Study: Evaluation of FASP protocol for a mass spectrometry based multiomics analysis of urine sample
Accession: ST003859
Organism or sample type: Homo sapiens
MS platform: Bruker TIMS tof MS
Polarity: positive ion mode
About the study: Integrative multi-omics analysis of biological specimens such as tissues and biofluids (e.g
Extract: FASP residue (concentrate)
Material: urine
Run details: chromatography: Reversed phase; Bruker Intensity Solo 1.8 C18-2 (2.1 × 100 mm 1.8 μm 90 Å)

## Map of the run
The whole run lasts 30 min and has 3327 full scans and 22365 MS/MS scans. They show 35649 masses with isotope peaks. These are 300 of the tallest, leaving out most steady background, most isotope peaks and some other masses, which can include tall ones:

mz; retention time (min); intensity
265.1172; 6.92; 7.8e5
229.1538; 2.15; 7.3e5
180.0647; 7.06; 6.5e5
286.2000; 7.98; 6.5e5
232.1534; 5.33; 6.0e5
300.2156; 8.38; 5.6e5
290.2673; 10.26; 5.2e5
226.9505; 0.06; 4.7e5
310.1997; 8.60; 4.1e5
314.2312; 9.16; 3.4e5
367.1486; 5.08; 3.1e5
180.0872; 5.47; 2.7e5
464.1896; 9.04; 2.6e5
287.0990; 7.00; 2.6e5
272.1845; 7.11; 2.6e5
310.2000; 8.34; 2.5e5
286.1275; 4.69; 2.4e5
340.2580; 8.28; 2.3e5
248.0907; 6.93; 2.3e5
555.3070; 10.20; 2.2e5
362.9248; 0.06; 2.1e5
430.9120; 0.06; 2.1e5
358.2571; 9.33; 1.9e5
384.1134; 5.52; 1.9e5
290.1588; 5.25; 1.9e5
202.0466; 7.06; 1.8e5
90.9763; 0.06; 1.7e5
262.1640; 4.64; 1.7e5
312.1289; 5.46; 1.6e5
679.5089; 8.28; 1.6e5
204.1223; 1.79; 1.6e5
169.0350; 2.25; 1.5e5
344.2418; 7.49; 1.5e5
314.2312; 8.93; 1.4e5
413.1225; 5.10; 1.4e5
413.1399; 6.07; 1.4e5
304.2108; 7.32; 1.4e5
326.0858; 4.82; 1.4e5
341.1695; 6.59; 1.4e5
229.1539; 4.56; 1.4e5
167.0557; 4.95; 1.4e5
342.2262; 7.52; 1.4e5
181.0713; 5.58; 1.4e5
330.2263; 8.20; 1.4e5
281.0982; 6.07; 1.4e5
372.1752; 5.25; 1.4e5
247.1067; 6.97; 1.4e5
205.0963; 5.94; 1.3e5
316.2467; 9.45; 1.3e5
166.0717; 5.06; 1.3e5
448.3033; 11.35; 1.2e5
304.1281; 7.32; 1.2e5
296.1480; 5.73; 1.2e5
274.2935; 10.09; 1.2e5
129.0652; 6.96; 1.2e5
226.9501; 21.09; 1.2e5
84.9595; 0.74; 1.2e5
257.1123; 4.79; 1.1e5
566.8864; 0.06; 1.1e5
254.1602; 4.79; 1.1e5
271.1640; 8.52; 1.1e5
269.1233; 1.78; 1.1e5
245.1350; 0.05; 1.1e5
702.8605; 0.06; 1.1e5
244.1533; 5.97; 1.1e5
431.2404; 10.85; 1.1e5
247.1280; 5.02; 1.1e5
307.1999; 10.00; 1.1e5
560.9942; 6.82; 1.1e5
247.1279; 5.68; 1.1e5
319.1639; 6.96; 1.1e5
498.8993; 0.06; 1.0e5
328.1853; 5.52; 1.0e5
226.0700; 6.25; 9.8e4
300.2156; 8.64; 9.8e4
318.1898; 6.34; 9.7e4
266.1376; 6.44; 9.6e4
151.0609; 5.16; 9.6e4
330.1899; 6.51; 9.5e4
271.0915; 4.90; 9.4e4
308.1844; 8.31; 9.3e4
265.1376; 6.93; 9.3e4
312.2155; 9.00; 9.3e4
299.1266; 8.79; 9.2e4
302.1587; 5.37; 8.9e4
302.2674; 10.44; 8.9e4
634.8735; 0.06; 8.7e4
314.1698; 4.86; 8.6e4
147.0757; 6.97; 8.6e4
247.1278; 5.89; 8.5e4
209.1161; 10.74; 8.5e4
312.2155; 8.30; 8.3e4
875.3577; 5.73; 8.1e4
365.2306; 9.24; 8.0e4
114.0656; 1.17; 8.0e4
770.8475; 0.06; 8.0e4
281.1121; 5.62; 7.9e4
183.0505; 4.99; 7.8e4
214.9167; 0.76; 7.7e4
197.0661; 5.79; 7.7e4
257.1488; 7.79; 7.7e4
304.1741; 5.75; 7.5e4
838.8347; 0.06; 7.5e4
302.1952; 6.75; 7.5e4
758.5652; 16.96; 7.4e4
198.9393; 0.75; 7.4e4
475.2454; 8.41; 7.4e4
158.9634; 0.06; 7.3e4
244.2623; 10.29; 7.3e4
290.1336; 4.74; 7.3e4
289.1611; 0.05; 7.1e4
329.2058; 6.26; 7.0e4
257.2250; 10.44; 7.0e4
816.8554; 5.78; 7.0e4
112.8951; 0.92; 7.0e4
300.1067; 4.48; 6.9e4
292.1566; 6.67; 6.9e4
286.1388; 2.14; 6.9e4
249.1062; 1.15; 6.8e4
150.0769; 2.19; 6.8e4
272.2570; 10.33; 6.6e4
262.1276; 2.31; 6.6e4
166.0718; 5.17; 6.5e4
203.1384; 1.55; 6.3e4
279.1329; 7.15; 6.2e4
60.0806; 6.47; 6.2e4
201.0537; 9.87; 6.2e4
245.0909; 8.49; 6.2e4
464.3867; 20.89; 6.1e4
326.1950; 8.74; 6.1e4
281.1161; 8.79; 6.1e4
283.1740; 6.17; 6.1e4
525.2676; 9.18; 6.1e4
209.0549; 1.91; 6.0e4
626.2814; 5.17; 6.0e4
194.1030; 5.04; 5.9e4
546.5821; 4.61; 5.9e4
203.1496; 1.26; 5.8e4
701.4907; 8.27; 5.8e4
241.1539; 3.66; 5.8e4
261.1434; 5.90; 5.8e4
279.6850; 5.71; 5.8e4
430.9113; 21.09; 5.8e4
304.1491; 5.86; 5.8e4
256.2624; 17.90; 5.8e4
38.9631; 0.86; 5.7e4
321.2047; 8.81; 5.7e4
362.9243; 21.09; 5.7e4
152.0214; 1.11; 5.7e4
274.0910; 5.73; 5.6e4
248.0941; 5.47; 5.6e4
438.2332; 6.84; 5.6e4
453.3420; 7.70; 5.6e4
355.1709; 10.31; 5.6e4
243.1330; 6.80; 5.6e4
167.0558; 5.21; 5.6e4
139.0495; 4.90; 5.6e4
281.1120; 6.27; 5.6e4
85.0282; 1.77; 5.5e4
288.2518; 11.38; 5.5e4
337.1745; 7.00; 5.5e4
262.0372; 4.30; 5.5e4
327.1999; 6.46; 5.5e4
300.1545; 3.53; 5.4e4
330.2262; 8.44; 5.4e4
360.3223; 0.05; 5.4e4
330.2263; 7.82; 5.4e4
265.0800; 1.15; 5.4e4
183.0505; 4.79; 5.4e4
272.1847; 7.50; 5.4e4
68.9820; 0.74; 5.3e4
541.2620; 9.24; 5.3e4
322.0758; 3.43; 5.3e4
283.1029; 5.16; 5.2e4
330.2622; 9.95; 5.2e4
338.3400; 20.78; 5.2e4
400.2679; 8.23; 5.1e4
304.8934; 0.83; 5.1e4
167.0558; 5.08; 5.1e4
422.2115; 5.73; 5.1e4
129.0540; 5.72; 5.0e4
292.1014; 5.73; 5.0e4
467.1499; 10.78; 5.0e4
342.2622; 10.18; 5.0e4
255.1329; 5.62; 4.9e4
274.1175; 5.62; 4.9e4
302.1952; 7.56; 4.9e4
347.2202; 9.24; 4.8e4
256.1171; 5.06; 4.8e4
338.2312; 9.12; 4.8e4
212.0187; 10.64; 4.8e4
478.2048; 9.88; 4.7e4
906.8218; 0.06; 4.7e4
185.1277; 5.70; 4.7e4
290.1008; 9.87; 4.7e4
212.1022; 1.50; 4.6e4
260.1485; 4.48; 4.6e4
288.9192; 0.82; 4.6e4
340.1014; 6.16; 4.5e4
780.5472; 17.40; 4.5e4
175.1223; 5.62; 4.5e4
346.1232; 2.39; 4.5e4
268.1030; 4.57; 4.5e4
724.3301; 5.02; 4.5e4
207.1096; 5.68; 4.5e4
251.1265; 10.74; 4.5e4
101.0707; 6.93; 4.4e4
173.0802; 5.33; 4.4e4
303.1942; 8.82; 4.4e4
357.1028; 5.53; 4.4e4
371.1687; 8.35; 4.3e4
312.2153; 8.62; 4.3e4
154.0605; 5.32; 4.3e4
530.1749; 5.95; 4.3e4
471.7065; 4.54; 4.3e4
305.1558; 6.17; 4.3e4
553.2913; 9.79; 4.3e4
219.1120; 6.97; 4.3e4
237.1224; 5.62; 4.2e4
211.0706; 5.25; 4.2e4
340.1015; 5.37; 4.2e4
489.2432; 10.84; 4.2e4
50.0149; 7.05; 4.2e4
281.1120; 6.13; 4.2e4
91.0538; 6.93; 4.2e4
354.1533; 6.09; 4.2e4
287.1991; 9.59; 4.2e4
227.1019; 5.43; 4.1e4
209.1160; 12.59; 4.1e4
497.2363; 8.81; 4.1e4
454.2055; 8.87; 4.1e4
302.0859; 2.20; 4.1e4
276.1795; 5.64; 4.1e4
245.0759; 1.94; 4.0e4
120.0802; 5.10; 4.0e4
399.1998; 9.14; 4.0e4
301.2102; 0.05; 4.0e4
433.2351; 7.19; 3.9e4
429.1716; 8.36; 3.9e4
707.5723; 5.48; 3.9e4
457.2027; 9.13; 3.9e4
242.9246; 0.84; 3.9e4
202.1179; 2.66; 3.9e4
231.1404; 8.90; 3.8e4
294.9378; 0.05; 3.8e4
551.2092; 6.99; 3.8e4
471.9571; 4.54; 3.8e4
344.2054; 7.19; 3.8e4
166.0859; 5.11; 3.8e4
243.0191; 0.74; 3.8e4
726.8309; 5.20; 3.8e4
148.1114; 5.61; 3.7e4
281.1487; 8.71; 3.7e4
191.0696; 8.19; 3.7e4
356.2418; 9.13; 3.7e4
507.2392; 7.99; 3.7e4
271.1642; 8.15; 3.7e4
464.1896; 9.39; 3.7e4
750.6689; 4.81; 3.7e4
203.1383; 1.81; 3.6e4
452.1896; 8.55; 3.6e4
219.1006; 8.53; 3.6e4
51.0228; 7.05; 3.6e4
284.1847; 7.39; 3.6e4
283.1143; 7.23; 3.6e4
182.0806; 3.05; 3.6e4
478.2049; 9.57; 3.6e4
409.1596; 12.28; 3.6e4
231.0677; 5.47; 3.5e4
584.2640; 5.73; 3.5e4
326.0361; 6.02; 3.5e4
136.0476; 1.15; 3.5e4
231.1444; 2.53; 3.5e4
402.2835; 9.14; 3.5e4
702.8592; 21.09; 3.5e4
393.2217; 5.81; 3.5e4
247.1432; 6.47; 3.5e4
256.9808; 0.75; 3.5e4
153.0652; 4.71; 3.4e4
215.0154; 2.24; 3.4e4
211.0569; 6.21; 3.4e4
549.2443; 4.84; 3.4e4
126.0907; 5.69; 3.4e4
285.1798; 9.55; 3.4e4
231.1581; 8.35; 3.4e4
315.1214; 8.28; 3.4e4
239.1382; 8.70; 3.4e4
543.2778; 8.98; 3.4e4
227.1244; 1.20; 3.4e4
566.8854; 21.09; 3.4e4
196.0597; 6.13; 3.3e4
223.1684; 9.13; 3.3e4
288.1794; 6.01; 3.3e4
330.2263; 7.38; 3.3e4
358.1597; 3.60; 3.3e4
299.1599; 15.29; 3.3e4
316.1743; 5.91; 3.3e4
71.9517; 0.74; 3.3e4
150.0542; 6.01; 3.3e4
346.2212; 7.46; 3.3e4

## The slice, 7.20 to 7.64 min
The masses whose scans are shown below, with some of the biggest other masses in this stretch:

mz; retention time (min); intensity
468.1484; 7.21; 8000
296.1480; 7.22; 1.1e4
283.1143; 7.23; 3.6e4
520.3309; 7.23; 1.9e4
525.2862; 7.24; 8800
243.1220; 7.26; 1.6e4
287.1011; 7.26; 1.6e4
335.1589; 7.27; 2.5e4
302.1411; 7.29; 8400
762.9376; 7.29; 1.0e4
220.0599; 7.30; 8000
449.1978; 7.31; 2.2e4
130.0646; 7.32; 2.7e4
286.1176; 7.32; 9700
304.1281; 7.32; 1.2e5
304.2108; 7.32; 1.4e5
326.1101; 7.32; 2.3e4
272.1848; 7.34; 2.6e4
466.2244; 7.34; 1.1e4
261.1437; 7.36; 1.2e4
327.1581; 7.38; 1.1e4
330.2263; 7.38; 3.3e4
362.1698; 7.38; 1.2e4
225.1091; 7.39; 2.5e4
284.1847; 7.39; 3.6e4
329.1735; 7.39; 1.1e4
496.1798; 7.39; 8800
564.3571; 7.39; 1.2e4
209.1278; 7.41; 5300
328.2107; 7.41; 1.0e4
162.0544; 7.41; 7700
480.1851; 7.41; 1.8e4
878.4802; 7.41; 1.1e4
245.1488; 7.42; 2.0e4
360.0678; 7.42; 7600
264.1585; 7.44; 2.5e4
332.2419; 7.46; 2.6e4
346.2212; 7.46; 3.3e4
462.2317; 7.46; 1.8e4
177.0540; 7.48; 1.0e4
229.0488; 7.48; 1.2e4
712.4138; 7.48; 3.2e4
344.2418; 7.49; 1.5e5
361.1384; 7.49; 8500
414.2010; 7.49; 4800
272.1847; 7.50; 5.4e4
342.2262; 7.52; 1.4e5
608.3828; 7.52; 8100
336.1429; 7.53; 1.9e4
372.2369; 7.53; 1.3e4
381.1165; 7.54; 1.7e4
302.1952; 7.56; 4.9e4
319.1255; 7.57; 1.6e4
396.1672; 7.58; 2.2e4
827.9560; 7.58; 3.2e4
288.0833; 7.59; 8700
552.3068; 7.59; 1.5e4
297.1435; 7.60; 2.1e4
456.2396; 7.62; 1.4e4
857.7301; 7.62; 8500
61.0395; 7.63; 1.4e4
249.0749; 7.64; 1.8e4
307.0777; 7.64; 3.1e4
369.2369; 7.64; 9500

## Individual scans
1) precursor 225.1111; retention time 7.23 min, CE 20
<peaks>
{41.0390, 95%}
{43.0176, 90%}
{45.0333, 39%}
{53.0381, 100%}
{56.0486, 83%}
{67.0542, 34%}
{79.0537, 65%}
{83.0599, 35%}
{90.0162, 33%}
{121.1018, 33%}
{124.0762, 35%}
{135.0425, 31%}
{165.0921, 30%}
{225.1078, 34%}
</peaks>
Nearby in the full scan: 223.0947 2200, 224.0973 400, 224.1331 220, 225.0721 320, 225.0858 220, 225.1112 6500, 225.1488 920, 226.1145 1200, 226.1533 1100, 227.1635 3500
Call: Ion formula probably C12H17O4+.

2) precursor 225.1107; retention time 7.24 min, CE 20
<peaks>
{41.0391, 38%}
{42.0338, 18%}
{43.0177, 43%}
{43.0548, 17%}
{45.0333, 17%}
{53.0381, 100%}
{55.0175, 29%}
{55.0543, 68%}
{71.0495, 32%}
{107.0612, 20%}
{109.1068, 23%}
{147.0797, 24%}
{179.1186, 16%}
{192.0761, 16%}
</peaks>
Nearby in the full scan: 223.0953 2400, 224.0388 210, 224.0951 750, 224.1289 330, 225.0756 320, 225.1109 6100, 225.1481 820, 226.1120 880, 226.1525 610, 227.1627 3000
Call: Ion formula probably C12H17O4+. (p = 0.70).
Peak formulas, by exact mass:
41.0391 C3H5+
43.0177 C2H3O+
43.0548 C3H7+
45.0333 C2H5O+
53.0381 C4H5+
55.0175 C3H3O+
55.0543 C4H7+
71.0495 C4H7O+
147.0797 C10H11O+

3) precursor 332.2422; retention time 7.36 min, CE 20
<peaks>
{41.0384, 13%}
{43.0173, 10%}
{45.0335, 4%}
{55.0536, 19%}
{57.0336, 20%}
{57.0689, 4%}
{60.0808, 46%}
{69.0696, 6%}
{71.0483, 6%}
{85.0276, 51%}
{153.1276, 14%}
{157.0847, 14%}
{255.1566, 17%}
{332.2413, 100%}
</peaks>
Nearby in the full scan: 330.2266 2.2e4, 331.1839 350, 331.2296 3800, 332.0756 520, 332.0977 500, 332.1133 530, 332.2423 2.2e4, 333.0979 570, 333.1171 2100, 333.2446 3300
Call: CAR 10:0;O, C17H33NO5, [M+H]+; acylcarnitine by its class-specific fragments.
Peak formulas, by exact mass:
41.0384 C3H5+
43.0173 C2H3O+
45.0335 C2H5O+
55.0536 C4H7+
57.0336 C3H5O+
57.0689 C4H9+
60.0808 C3H10N+
69.0696 C5H9+
71.0483 C4H7O+
85.0276 C4H5O2+
153.1276 C10H17O+
157.0847 C8H13O3+
332.2413 C17H34NO5+ (precursor)

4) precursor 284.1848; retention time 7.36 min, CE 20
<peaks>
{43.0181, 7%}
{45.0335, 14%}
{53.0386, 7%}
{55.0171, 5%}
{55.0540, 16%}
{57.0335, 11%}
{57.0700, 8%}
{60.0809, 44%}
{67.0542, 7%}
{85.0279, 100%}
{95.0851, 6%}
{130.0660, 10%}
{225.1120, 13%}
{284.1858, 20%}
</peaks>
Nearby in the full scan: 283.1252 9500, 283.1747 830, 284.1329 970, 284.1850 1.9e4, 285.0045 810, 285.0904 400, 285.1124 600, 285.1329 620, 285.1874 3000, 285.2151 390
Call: acylcarnitine; CAR 8:2; C15H25NO4; [M+H]+.
Peak formulas, by exact mass:
43.0181 C2H3O+
45.0335 C2H5O+
53.0386 C4H5+
55.0171 C3H3O+
55.0540 C4H7+
57.0335 C3H5O+
57.0700 C4H9+
60.0809 C3H10N+
67.0542 C5H7+
85.0279 C4H5O2+
95.0851 C7H11+
225.1120 C12H17O4+
284.1858 C15H26NO4+ (precursor)

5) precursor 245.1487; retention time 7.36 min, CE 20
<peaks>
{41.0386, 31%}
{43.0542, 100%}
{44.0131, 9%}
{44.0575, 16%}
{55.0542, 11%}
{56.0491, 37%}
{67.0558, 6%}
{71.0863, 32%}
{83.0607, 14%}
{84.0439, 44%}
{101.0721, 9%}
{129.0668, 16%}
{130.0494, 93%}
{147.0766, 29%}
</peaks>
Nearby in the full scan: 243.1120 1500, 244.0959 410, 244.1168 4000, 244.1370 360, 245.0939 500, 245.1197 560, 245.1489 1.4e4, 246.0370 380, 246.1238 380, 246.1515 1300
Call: Likely formula C11H20N2O4 ([M+H]+, ion C11H21N2O4+). (p = 0.98).
Peak formulas, by exact mass:
41.0386 C3H5+
43.0542 C3H7+
44.0131 CH2NO+
55.0542 C4H7+
56.0491 C3H6N+
83.0607 C4H7N2+
84.0439 C4H6NO+
130.0494 C5H8NO3+
147.0766 C5H11N2O3+

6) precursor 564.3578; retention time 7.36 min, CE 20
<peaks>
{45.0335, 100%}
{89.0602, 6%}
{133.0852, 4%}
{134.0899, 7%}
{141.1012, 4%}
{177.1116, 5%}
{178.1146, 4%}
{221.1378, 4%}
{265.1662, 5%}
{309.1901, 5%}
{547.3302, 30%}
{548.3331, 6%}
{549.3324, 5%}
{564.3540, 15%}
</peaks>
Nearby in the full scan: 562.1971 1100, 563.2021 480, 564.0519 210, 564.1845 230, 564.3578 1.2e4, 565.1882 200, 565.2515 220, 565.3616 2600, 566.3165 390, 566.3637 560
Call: [M+NH4]+ of C24H50O13; best candidate, uncertain: dodecaethylene glycol, OCCOCCOCCOCCOCCOCCOCCOCCOCCOCCOCCOCCO. (p = 0.60).
Peak formulas, by exact mass:
45.0335 C2H5O+
89.0602 C4H9O2+
133.0852 C6H13O3+
177.1116 C8H17O4+
309.1901 C14H29O7+
547.3302 C24H51O13+
564.3540 C24H54NO13+ (precursor)
Structure candidates for C24H50O13 [M+NH4]+, most likely first:
dodecaethylene glycol, OCCOCCOCCOCCOCCOCCOCCOCCOCCOCCOCCOCCO (0.60)
not listed (0.40)

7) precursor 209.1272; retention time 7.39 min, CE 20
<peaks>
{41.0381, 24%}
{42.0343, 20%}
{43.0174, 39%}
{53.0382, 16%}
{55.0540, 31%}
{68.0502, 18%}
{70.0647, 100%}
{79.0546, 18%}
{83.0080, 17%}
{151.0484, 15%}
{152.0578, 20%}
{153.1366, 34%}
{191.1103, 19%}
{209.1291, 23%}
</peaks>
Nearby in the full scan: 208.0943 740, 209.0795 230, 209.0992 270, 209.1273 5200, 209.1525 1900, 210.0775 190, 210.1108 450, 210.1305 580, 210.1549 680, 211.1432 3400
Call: Composition C11H17N2O2+; not identified further. (p = 0.91).
Peak formulas, by exact mass:
41.0381 C3H5+
42.0343 C2H4N+
43.0174 C2H3O+
53.0382 C4H5+
55.0540 C4H7+
68.0502 C4H6N+
70.0647 C4H8N+
79.0546 C6H7+
152.0578 C7H8N2O2+•
209.1291 C11H17N2O2+ (precursor)

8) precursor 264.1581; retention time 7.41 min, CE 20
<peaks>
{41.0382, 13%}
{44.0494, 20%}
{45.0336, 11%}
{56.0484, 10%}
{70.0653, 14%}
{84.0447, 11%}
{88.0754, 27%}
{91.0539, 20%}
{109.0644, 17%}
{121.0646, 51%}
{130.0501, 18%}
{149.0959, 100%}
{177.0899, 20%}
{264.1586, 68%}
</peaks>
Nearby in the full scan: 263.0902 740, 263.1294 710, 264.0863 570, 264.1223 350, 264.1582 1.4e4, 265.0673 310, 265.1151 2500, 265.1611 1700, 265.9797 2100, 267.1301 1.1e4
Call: Tentatively 1-(4-methoxyphenyl)-2-methyl-2-morpholin-4-ylpropan-1-one, COc1ccc(C(=O)C(C)(C)N2CCOCC2)cc1 or a related isomer (C15H21NO3, [M+H]+). (p = 0.50).
Peak formulas, by exact mass:
41.0382 C3H5+
44.0494 C2H6N+
45.0336 C2H5O+
56.0484 C3H6N+
70.0653 C4H8N+
84.0447 C4H6NO+
88.0754 C4H10NO+
91.0539 C7H7+
109.0644 C7H9O+
121.0646 C8H9O+
130.0501 C5H8NO3+
149.0959 C10H13O+
177.0899 C11H13O2+
264.1586 C15H22NO3+ (precursor)
Structure candidates for C15H21NO3 [M+H]+, most likely first:
1-(4-methoxyphenyl)-2-methyl-2-morpholin-4-ylpropan-1-one, COc1ccc(C(=O)C(C)(C)N2CCOCC2)cc1 (0.40)
1-(3-methoxyphenyl)-2-methyl-2-morpholin-4-ylpropan-1-one, COc1cccc(C(=O)C(C)(C)N2CCOCC2)c1 (0.03)
not listed (0.57)

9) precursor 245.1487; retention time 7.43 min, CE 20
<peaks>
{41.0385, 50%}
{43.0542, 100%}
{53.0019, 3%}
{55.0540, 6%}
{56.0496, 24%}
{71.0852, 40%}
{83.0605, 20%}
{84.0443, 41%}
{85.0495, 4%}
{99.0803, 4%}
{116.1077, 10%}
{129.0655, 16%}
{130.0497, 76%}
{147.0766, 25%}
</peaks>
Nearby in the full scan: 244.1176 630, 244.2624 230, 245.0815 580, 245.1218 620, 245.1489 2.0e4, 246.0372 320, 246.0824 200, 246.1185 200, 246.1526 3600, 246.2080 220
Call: Likely formula C11H20N2O4 ([M+H]+, ion C11H21N2O4+). (p = 0.99).
Peak formulas, by exact mass:
41.0385 C3H5+
43.0542 C3H7+
55.0540 C4H7+
56.0496 C3H6N+
71.0852 C5H11+
83.0605 C4H7N2+
84.0443 C4H6NO+
99.0803 C6H11O+
129.0655 C5H9N2O2+
130.0497 C5H8NO3+
147.0766 C5H11N2O3+

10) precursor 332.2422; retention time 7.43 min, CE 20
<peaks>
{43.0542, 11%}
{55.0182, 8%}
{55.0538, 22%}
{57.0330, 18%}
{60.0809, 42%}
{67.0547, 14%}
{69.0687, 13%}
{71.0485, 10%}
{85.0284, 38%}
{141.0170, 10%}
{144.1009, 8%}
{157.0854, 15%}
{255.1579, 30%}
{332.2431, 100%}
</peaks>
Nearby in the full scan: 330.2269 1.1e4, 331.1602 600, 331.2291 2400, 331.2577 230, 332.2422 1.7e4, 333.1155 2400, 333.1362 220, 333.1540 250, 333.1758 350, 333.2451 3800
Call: CAR 10:0;O, C17H33NO5, [M+H]+; acylcarnitine by its class-specific fragments.
Peak formulas, by exact mass:
43.0542 C3H7+
55.0182 C3H3O+
55.0538 C4H7+
57.0330 C3H5O+
60.0809 C3H10N+
67.0547 C5H7+
69.0687 C5H9+
71.0485 C4H7O+
85.0284 C4H5O2+
141.0170 C6H5O4+
144.1009 C7H14NO2+
157.0854 C8H13O3+
255.1579 C14H23O4+
332.2431 C17H34NO5+ (precursor)

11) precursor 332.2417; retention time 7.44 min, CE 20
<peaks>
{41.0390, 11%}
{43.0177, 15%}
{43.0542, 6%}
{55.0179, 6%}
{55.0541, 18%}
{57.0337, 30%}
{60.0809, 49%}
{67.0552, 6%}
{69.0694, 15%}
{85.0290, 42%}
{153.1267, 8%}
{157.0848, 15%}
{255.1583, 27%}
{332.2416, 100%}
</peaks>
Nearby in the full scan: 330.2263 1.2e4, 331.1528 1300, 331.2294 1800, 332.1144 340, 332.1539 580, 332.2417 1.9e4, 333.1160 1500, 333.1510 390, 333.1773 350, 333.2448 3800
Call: Fragments are those of a acylcarnitine. Mass fits CAR 10:0;O, C17H33NO5, as [M+H]+.
Peak formulas, by exact mass:
41.0390 C3H5+
43.0177 C2H3O+
43.0542 C3H7+
55.0179 C3H3O+
55.0541 C4H7+
57.0337 C3H5O+
60.0809 C3H10N+
69.0694 C5H9+
85.0290 C4H5O2+
153.1267 C10H17O+
157.0848 C8H13O3+
255.1583 C14H23O4+
332.2416 C17H34NO5+ (precursor)

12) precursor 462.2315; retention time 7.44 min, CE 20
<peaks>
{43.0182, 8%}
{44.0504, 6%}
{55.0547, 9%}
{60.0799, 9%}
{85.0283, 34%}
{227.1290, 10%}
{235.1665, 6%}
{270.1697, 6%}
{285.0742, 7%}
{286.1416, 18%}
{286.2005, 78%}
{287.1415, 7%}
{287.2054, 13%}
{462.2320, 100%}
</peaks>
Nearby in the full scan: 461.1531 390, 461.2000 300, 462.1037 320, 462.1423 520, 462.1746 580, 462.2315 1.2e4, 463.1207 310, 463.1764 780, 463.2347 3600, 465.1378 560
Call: Ion formula probably C21H36NO10+. This scan alone may not settle the call. (p = 0.77).
Peak formulas, by exact mass:
43.0182 C2H3O+
55.0547 C4H7+
60.0799 C3H10N+
85.0283 C4H5O2+
227.1290 C15H17NO+•
270.1697 C14H24NO4+
286.2005 C15H28NO4+
462.2320 C21H36NO10+ (precursor)

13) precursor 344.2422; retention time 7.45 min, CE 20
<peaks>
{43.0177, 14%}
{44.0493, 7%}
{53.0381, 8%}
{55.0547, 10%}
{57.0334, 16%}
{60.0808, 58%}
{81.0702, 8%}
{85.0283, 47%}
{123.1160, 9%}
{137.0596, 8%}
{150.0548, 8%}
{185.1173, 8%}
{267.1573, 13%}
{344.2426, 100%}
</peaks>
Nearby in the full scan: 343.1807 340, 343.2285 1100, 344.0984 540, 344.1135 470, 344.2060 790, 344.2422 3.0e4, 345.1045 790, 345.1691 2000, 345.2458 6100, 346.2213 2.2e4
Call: Lipid: CAR 11:1;O (C18H33NO5, [M+H]+).
Peak formulas, by exact mass:
43.0177 C2H3O+
44.0493 C2H6N+
53.0381 C4H5+
55.0547 C4H7+
57.0334 C3H5O+
60.0808 C3H10N+
81.0702 C6H9+
85.0283 C4H5O2+
123.1160 C9H15+
137.0596 C8H9O2+
150.0548 C8H8NO2+
185.1173 C10H17O3+
267.1573 C15H23O4+
344.2426 C18H34NO5+ (precursor)

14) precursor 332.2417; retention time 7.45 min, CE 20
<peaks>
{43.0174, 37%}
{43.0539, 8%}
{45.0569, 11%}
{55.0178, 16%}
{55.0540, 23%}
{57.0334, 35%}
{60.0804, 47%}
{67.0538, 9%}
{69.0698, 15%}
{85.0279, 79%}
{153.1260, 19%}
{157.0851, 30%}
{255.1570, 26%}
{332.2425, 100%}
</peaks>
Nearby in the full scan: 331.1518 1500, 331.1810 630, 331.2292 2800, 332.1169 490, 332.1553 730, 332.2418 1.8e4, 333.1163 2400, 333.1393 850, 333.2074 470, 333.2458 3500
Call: [M+H]+ of CAR 10:0;O, C17H33NO5 (rule-based lipid annotation).
Peak formulas, by exact mass:
43.0174 C2H3O+
43.0539 C3H7+
55.0178 C3H3O+
55.0540 C4H7+
57.0334 C3H5O+
60.0804 C3H10N+
67.0538 C5H7+
69.0698 C5H9+
85.0279 C4H5O2+
153.1260 C10H17O+
157.0851 C8H13O3+
332.2425 C17H34NO5+ (precursor)

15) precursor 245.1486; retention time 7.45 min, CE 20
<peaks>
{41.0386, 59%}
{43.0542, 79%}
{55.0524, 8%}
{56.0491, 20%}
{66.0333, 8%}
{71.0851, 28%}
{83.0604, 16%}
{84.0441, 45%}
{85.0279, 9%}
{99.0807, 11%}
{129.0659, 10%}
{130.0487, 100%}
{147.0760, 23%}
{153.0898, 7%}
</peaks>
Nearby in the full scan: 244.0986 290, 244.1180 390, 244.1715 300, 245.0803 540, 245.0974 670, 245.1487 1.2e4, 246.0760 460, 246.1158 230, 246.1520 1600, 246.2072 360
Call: Likely formula C11H20N2O4 ([M+H]+, ion C11H21N2O4+). (p = 0.96).
Peak formulas, by exact mass:
41.0386 C3H5+
43.0542 C3H7+
56.0491 C3H6N+
66.0333 C4H4N+
71.0851 C5H11+
83.0604 C4H7N2+
84.0441 C4H6NO+
85.0279 C4H5O2+
99.0807 C6H11O+
129.0659 C5H9N2O2+
130.0487 C5H8NO3+
147.0760 C5H11N2O3+
153.0898 C9H13O2+

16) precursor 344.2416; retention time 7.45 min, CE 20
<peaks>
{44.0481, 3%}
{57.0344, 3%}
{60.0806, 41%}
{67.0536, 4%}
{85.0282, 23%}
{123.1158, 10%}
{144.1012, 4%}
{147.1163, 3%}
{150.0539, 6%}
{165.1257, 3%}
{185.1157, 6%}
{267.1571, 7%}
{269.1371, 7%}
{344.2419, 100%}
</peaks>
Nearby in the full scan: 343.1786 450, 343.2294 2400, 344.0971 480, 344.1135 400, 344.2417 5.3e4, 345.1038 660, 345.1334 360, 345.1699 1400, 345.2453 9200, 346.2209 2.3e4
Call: Fragments are those of a acylcarnitine. Mass fits CAR 11:1;O, C18H33NO5, as [M+H]+.
Peak formulas, by exact mass:
60.0806 C3H10N+
67.0536 C5H7+
85.0282 C4H5O2+
123.1158 C9H15+
144.1012 C7H14NO2+
147.1163 C11H15+
150.0539 C8H8NO2+
185.1157 C10H17O3+
267.1571 C15H23O4+
344.2419 C18H34NO5+ (precursor)

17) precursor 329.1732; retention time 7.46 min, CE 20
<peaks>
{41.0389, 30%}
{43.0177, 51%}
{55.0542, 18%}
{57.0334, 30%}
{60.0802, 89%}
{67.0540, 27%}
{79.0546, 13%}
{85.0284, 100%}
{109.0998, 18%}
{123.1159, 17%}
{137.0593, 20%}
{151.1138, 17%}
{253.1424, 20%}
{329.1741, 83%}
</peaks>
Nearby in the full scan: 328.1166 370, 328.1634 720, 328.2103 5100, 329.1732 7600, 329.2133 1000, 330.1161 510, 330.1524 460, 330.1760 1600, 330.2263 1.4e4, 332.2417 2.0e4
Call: Composition C20H25O4+; not identified further. (p = 0.99).
Peak formulas, by exact mass:
41.0389 C3H5+
43.0177 C2H3O+
55.0542 C4H7+
57.0334 C3H5O+
67.0540 C5H7+
79.0546 C6H7+
85.0284 C4H5O2+
109.0998 C8H13+
123.1159 C9H15+
137.0593 C8H9O2+
253.1424 C14H21O4+
329.1741 C20H25O4+ (precursor)
Structure candidates for C20H24O4 [M+H]+, most likely first:
Crocetin, CC(C=CC=C(C)C(=O)O)=CC=CC=C(C)C=CC=C(C)C(=O)O (0.15)
not listed (0.85)

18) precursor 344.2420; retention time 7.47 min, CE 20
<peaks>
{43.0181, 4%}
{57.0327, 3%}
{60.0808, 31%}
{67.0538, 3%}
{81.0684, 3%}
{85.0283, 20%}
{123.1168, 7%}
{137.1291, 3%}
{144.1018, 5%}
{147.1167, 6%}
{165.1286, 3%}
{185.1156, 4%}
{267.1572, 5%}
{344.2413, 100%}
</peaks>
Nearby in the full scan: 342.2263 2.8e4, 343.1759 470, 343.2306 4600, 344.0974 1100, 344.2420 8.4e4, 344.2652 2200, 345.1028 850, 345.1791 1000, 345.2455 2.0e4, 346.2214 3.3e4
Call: [M+H]+ of CAR 11:1;O, C18H33NO5 (rule-based lipid annotation).
Peak formulas, by exact mass:
43.0181 C2H3O+
57.0327 C3H5O+
60.0808 C3H10N+
67.0538 C5H7+
85.0283 C4H5O2+
123.1168 C9H15+
144.1018 C7H14NO2+
147.1167 C11H15+
185.1156 C10H17O3+
267.1572 C15H23O4+
344.2413 C18H34NO5+ (precursor)

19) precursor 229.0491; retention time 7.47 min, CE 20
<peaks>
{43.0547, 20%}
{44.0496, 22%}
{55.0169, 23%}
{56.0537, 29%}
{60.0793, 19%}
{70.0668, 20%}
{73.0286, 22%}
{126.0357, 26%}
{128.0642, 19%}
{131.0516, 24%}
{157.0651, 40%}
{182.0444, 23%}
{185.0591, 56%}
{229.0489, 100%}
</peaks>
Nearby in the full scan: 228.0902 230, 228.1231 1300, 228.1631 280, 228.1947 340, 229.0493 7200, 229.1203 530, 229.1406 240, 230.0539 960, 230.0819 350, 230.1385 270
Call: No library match. No formula scored well. Precursor loses CO2 to 185.0591. By mass alone: 73.0286 C3H5O2+, 44.0496 C2H6N+, 43.0547 C3H7+.

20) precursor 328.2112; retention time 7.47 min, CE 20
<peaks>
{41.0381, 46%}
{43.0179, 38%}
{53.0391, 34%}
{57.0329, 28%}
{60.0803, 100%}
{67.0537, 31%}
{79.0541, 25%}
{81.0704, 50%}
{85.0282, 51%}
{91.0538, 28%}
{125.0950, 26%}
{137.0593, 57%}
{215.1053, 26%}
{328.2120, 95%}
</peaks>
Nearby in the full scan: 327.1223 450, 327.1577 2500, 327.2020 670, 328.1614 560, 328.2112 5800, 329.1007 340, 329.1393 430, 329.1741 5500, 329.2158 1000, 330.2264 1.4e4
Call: Level 3: CAR 10:2;O | C17H29NO5 | [M+H]+.
Peak formulas, by exact mass:
41.0381 C3H5+
43.0179 C2H3O+
53.0391 C4H5+
57.0329 C3H5O+
60.0803 C3H10N+
67.0537 C5H7+
79.0541 C6H7+
81.0704 C6H9+
85.0282 C4H5O2+
91.0538 C7H7+
125.0950 C8H13O+
137.0593 C8H9O2+
215.1053 C14H15O2+
328.2120 C17H30NO5+ (precursor)

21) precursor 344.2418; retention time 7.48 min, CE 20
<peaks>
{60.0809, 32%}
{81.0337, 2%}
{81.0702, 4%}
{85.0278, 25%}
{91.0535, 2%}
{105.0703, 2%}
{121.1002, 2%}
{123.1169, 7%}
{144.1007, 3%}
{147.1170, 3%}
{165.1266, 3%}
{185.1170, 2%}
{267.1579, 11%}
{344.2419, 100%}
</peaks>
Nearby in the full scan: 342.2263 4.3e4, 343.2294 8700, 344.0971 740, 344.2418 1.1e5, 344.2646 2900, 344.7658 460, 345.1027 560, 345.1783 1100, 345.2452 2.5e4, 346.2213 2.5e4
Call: Fragments are those of a acylcarnitine. Mass fits CAR 11:1;O, C18H33NO5, as [M+H]+.
Peak formulas, by exact mass:
60.0809 C3H10N+
81.0337 C5H5O+
81.0702 C6H9+
85.0278 C4H5O2+
91.0535 C7H7+
105.0703 C8H9+
121.1002 C9H13+
123.1169 C9H15+
144.1007 C7H14NO2+
147.1170 C11H15+
165.1266 C11H17O+
185.1170 C10H17O3+
267.1579 C15H23O4+
344.2419 C18H34NO5+ (precursor)

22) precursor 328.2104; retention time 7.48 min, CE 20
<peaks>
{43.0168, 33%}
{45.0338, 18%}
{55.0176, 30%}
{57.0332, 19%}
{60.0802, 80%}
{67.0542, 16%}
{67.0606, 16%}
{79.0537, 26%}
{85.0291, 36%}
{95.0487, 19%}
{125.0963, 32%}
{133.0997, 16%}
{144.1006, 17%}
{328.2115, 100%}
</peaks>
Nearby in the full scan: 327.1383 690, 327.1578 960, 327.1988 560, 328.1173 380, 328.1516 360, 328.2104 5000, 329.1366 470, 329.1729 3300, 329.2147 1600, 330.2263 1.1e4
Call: Fragments are those of a acylcarnitine. Mass fits CAR 10:2;O, C17H29NO5, as [M+H]+. Only the carbons, unsaturation and extra oxygens of the chain are known.
Peak formulas, by exact mass:
43.0168 C2H3O+
45.0338 C2H5O+
55.0176 C3H3O+
57.0332 C3H5O+
60.0802 C3H10N+
67.0542 C5H7+
79.0537 C6H7+
95.0487 C6H7O+
125.0963 C8H13O+
133.0997 C10H13+
144.1006 C7H14NO2+
328.2115 C17H30NO5+ (precursor)

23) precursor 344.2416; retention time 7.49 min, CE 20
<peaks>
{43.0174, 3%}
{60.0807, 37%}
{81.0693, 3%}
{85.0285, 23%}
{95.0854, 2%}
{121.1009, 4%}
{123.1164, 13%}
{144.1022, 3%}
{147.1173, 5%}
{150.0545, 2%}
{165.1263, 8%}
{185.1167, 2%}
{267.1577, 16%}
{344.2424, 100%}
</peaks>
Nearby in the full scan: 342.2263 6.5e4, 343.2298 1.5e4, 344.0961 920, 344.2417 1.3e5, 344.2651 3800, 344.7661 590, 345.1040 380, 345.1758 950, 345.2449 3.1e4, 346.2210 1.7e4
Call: Level 3: CAR 11:1;O | C18H33NO5 | [M+H]+.
Peak formulas, by exact mass:
43.0174 C2H3O+
60.0807 C3H10N+
81.0693 C6H9+
85.0285 C4H5O2+
95.0854 C7H11+
121.1009 C9H13+
123.1164 C9H15+
144.1022 C7H14NO2+
150.0545 C8H8NO2+
165.1263 C11H17O+
185.1167 C10H17O3+
267.1577 C15H23O4+
344.2424 C18H34NO5+ (precursor)

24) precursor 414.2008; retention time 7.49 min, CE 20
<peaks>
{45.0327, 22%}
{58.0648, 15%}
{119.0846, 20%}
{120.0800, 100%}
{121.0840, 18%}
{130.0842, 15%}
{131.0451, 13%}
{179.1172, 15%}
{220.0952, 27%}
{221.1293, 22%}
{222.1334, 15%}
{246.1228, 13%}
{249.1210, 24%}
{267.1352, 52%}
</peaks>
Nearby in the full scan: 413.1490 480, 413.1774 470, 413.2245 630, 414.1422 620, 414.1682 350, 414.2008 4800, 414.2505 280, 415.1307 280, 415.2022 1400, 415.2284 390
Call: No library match. No formula scored well. By mass alone: 120.0800 C8H10N+, 119.0846 C9H11+, 58.0648 C3H8N+, 45.0327 C2H5O+.

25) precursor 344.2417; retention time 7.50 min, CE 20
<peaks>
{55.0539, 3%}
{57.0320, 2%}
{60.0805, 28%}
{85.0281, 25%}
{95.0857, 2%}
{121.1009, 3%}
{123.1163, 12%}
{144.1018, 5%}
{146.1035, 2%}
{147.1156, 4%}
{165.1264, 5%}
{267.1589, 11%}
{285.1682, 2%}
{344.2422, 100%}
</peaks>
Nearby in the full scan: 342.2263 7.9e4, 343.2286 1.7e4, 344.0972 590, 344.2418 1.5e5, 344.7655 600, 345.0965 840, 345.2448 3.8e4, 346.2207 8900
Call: Fragments are those of a acylcarnitine. Mass fits CAR 11:1;O, C18H33NO5, as [M+H]+.
Peak formulas, by exact mass:
55.0539 C4H7+
60.0805 C3H10N+
85.0281 C4H5O2+
95.0857 C7H11+
121.1009 C9H13+
123.1163 C9H15+
144.1018 C7H14NO2+
147.1156 C11H15+
165.1264 C11H17O+
267.1589 C15H23O4+
285.1682 C15H25O5+
344.2422 C18H34NO5+ (precursor)

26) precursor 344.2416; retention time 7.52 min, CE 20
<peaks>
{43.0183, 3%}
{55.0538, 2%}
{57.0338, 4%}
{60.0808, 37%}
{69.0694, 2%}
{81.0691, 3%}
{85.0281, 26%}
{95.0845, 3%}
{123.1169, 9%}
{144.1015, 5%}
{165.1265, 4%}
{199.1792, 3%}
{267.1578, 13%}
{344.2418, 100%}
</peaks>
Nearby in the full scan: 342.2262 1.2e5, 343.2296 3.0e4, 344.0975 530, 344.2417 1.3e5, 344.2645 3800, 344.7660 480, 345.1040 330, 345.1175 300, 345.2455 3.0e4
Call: Lipid: CAR 11:1;O (C18H33NO5, [M+H]+).
Peak formulas, by exact mass:
43.0183 C2H3O+
55.0538 C4H7+
57.0338 C3H5O+
60.0808 C3H10N+
69.0694 C5H9+
81.0691 C6H9+
85.0281 C4H5O2+
95.0845 C7H11+
123.1169 C9H15+
144.1015 C7H14NO2+
165.1265 C11H17O+
267.1578 C15H23O4+
344.2418 C18H34NO5+ (precursor)

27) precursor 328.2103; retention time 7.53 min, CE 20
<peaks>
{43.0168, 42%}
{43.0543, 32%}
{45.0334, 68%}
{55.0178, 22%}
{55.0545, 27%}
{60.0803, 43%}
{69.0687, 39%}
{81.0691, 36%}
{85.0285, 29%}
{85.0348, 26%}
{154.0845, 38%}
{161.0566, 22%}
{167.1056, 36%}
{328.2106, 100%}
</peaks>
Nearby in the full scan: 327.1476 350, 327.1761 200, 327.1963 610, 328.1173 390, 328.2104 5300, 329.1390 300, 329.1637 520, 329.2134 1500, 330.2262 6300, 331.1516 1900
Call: Level 3: CAR 10:2;O | C17H29NO5 | [M+H]+.
Peak formulas, by exact mass:
43.0168 C2H3O+
43.0543 C3H7+
45.0334 C2H5O+
55.0178 C3H3O+
55.0545 C4H7+
60.0803 C3H10N+
69.0687 C5H9+
81.0691 C6H9+
85.0285 C4H5O2+
167.1056 C10H15O2+
328.2106 C17H30NO5+ (precursor)

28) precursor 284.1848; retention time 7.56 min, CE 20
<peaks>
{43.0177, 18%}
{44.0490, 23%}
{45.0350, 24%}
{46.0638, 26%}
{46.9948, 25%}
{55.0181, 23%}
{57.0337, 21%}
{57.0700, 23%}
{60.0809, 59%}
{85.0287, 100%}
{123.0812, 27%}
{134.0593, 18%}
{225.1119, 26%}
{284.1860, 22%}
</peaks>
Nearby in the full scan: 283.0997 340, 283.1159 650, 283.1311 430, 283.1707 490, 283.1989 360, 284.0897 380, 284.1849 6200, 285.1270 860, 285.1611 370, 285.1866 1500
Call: Level 3: CAR 8:2 | C15H25NO4 | [M+H]+.
Peak formulas, by exact mass:
43.0177 C2H3O+
44.0490 C2H6N+
55.0181 C3H3O+
57.0337 C3H5O+
57.0700 C4H9+
60.0809 C3H10N+
85.0287 C4H5O2+
134.0593 C8H8NO+
225.1119 C12H17O4+
284.1860 C15H26NO4+ (precursor)

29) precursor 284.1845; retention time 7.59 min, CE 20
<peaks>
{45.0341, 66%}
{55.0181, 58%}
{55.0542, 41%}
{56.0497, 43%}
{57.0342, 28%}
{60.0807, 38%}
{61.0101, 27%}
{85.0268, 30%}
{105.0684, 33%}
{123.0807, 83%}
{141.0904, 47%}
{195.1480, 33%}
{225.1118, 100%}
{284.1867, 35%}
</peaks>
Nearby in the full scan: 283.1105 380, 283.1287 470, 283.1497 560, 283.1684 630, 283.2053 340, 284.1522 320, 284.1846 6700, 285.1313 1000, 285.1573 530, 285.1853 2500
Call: Ion formula probably C15H26NO4+. (p = 0.89).
Peak formulas, by exact mass:
45.0341 C2H5O+
55.0181 C3H3O+
55.0542 C4H7+
56.0497 C3H6N+
57.0342 C3H5O+
60.0807 C3H10N+
123.0807 C8H11O+
141.0904 C8H13O2+
225.1118 C12H17O4+
284.1867 C15H26NO4+ (precursor)

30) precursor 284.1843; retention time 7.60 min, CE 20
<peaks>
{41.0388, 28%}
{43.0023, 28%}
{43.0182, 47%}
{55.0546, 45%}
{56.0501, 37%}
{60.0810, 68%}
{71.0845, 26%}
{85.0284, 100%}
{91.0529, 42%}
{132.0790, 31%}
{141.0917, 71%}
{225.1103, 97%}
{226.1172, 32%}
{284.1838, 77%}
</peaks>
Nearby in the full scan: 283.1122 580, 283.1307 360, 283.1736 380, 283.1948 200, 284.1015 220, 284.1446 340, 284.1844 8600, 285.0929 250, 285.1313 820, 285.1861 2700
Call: Level 3: CAR 8:2 | C15H25NO4 | [M+H]+.
Peak formulas, by exact mass:
41.0388 C3H5+
43.0182 C2H3O+
55.0546 C4H7+
56.0501 C3H6N+
60.0810 C3H10N+
71.0845 C5H11+
85.0284 C4H5O2+
91.0529 C7H7+
225.1103 C12H17O4+
284.1838 C15H26NO4+ (precursor)

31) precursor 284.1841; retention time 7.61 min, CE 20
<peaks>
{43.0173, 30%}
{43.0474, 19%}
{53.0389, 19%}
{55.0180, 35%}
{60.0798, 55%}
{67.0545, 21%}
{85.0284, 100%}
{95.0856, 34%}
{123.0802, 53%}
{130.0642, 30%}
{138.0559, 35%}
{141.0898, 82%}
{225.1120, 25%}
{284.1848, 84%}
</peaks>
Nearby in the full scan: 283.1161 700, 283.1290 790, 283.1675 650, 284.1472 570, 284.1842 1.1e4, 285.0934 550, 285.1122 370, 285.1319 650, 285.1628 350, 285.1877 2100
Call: acylcarnitine; CAR 8:2; C15H25NO4; [M+H]+.
Peak formulas, by exact mass:
43.0173 C2H3O+
53.0389 C4H5+
55.0180 C3H3O+
60.0798 C3H10N+
67.0545 C5H7+
85.0284 C4H5O2+
95.0856 C7H11+
123.0802 C8H11O+
130.0642 C9H8N+
141.0898 C8H13O2+
225.1120 C12H17O4+
284.1848 C15H26NO4+ (precursor)

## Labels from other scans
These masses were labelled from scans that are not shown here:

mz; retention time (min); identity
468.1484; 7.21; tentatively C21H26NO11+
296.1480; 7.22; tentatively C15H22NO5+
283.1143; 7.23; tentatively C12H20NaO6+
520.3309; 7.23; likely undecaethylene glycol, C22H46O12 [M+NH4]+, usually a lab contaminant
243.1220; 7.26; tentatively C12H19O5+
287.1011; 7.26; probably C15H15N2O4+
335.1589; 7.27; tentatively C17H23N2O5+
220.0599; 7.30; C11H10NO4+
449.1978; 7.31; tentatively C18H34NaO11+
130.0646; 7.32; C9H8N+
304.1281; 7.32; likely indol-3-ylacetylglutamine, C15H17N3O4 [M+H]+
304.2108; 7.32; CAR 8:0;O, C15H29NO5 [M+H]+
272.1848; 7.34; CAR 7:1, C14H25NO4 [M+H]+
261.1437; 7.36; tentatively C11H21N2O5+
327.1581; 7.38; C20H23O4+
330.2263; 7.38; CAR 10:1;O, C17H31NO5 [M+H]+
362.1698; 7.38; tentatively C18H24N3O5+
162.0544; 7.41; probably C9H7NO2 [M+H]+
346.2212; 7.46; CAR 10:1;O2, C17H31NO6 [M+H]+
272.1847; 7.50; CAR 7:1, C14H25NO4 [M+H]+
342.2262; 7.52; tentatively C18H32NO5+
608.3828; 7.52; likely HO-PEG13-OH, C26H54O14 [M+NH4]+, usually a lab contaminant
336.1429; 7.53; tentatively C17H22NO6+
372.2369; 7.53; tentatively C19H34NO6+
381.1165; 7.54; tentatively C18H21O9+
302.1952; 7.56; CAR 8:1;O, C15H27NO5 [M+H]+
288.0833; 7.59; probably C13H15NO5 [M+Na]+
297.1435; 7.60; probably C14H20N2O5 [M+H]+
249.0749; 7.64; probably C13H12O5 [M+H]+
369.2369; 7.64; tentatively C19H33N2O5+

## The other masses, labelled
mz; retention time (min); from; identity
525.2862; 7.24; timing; probably [M+Na]+ of the molecule that gives 520.3309 (likely undecaethylene glycol), usually a lab contaminant
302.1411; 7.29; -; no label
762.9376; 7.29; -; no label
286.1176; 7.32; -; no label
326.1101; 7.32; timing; probably [M+Na]+ of the molecule that gives 304.1281 (likely indol-3-ylacetylglutamine)
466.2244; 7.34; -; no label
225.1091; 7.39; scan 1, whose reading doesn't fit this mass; no label
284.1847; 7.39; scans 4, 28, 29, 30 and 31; CAR 8:2, C15H25NO4 [M+H]+
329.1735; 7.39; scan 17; C20H25O4+
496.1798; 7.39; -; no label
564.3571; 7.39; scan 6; tentatively dodecaethylene glycol, C24H50O13 [M+NH4]+, usually a lab contaminant
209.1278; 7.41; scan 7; C11H17N2O2+
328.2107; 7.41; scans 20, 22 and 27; CAR 10:2;O, C17H29NO5 [M+H]+
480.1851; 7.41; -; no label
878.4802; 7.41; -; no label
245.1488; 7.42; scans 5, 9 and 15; probably C11H20N2O4 [M+H]+
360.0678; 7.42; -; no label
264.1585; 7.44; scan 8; tentatively 1-(4-methoxyphenyl)-2-methyl-2-morpholin-4-ylpropan-1-one or an isomer, C15H21NO3 [M+H]+, usually a lab contaminant
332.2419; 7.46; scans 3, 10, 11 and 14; CAR 10:0;O, C17H33NO5 [M+H]+
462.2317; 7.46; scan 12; tentatively C21H36NO10+
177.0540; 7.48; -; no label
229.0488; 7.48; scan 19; no label
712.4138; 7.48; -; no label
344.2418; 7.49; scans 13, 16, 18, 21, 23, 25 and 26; CAR 11:1;O, C18H33NO5 [M+H]+
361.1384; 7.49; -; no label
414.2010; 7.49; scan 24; no label
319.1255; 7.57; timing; probably [M+Na]+ of the molecule that gives 297.1435 (C14H20N2O5)
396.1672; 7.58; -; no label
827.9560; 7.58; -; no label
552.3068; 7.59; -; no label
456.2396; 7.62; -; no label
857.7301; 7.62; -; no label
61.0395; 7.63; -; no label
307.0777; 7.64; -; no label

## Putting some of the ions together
- At 7.23 min, 2 masses probably come from one molecule, likely undecaethylene glycol (C22H46O12), usually a lab contaminant: 520.3309 [M+NH4]+ and 525.2862 [M+Na]+.
- At 7.32 min, 2 masses probably come from one molecule, likely indol-3-ylacetylglutamine (C15H17N3O4): 304.1281 [M+H]+ and 326.1101 [M+Na]+.
- At 7.60 min, 2 masses probably come from one molecule, C14H20N2O5: 297.1435 [M+H]+ and 319.1255 [M+Na]+.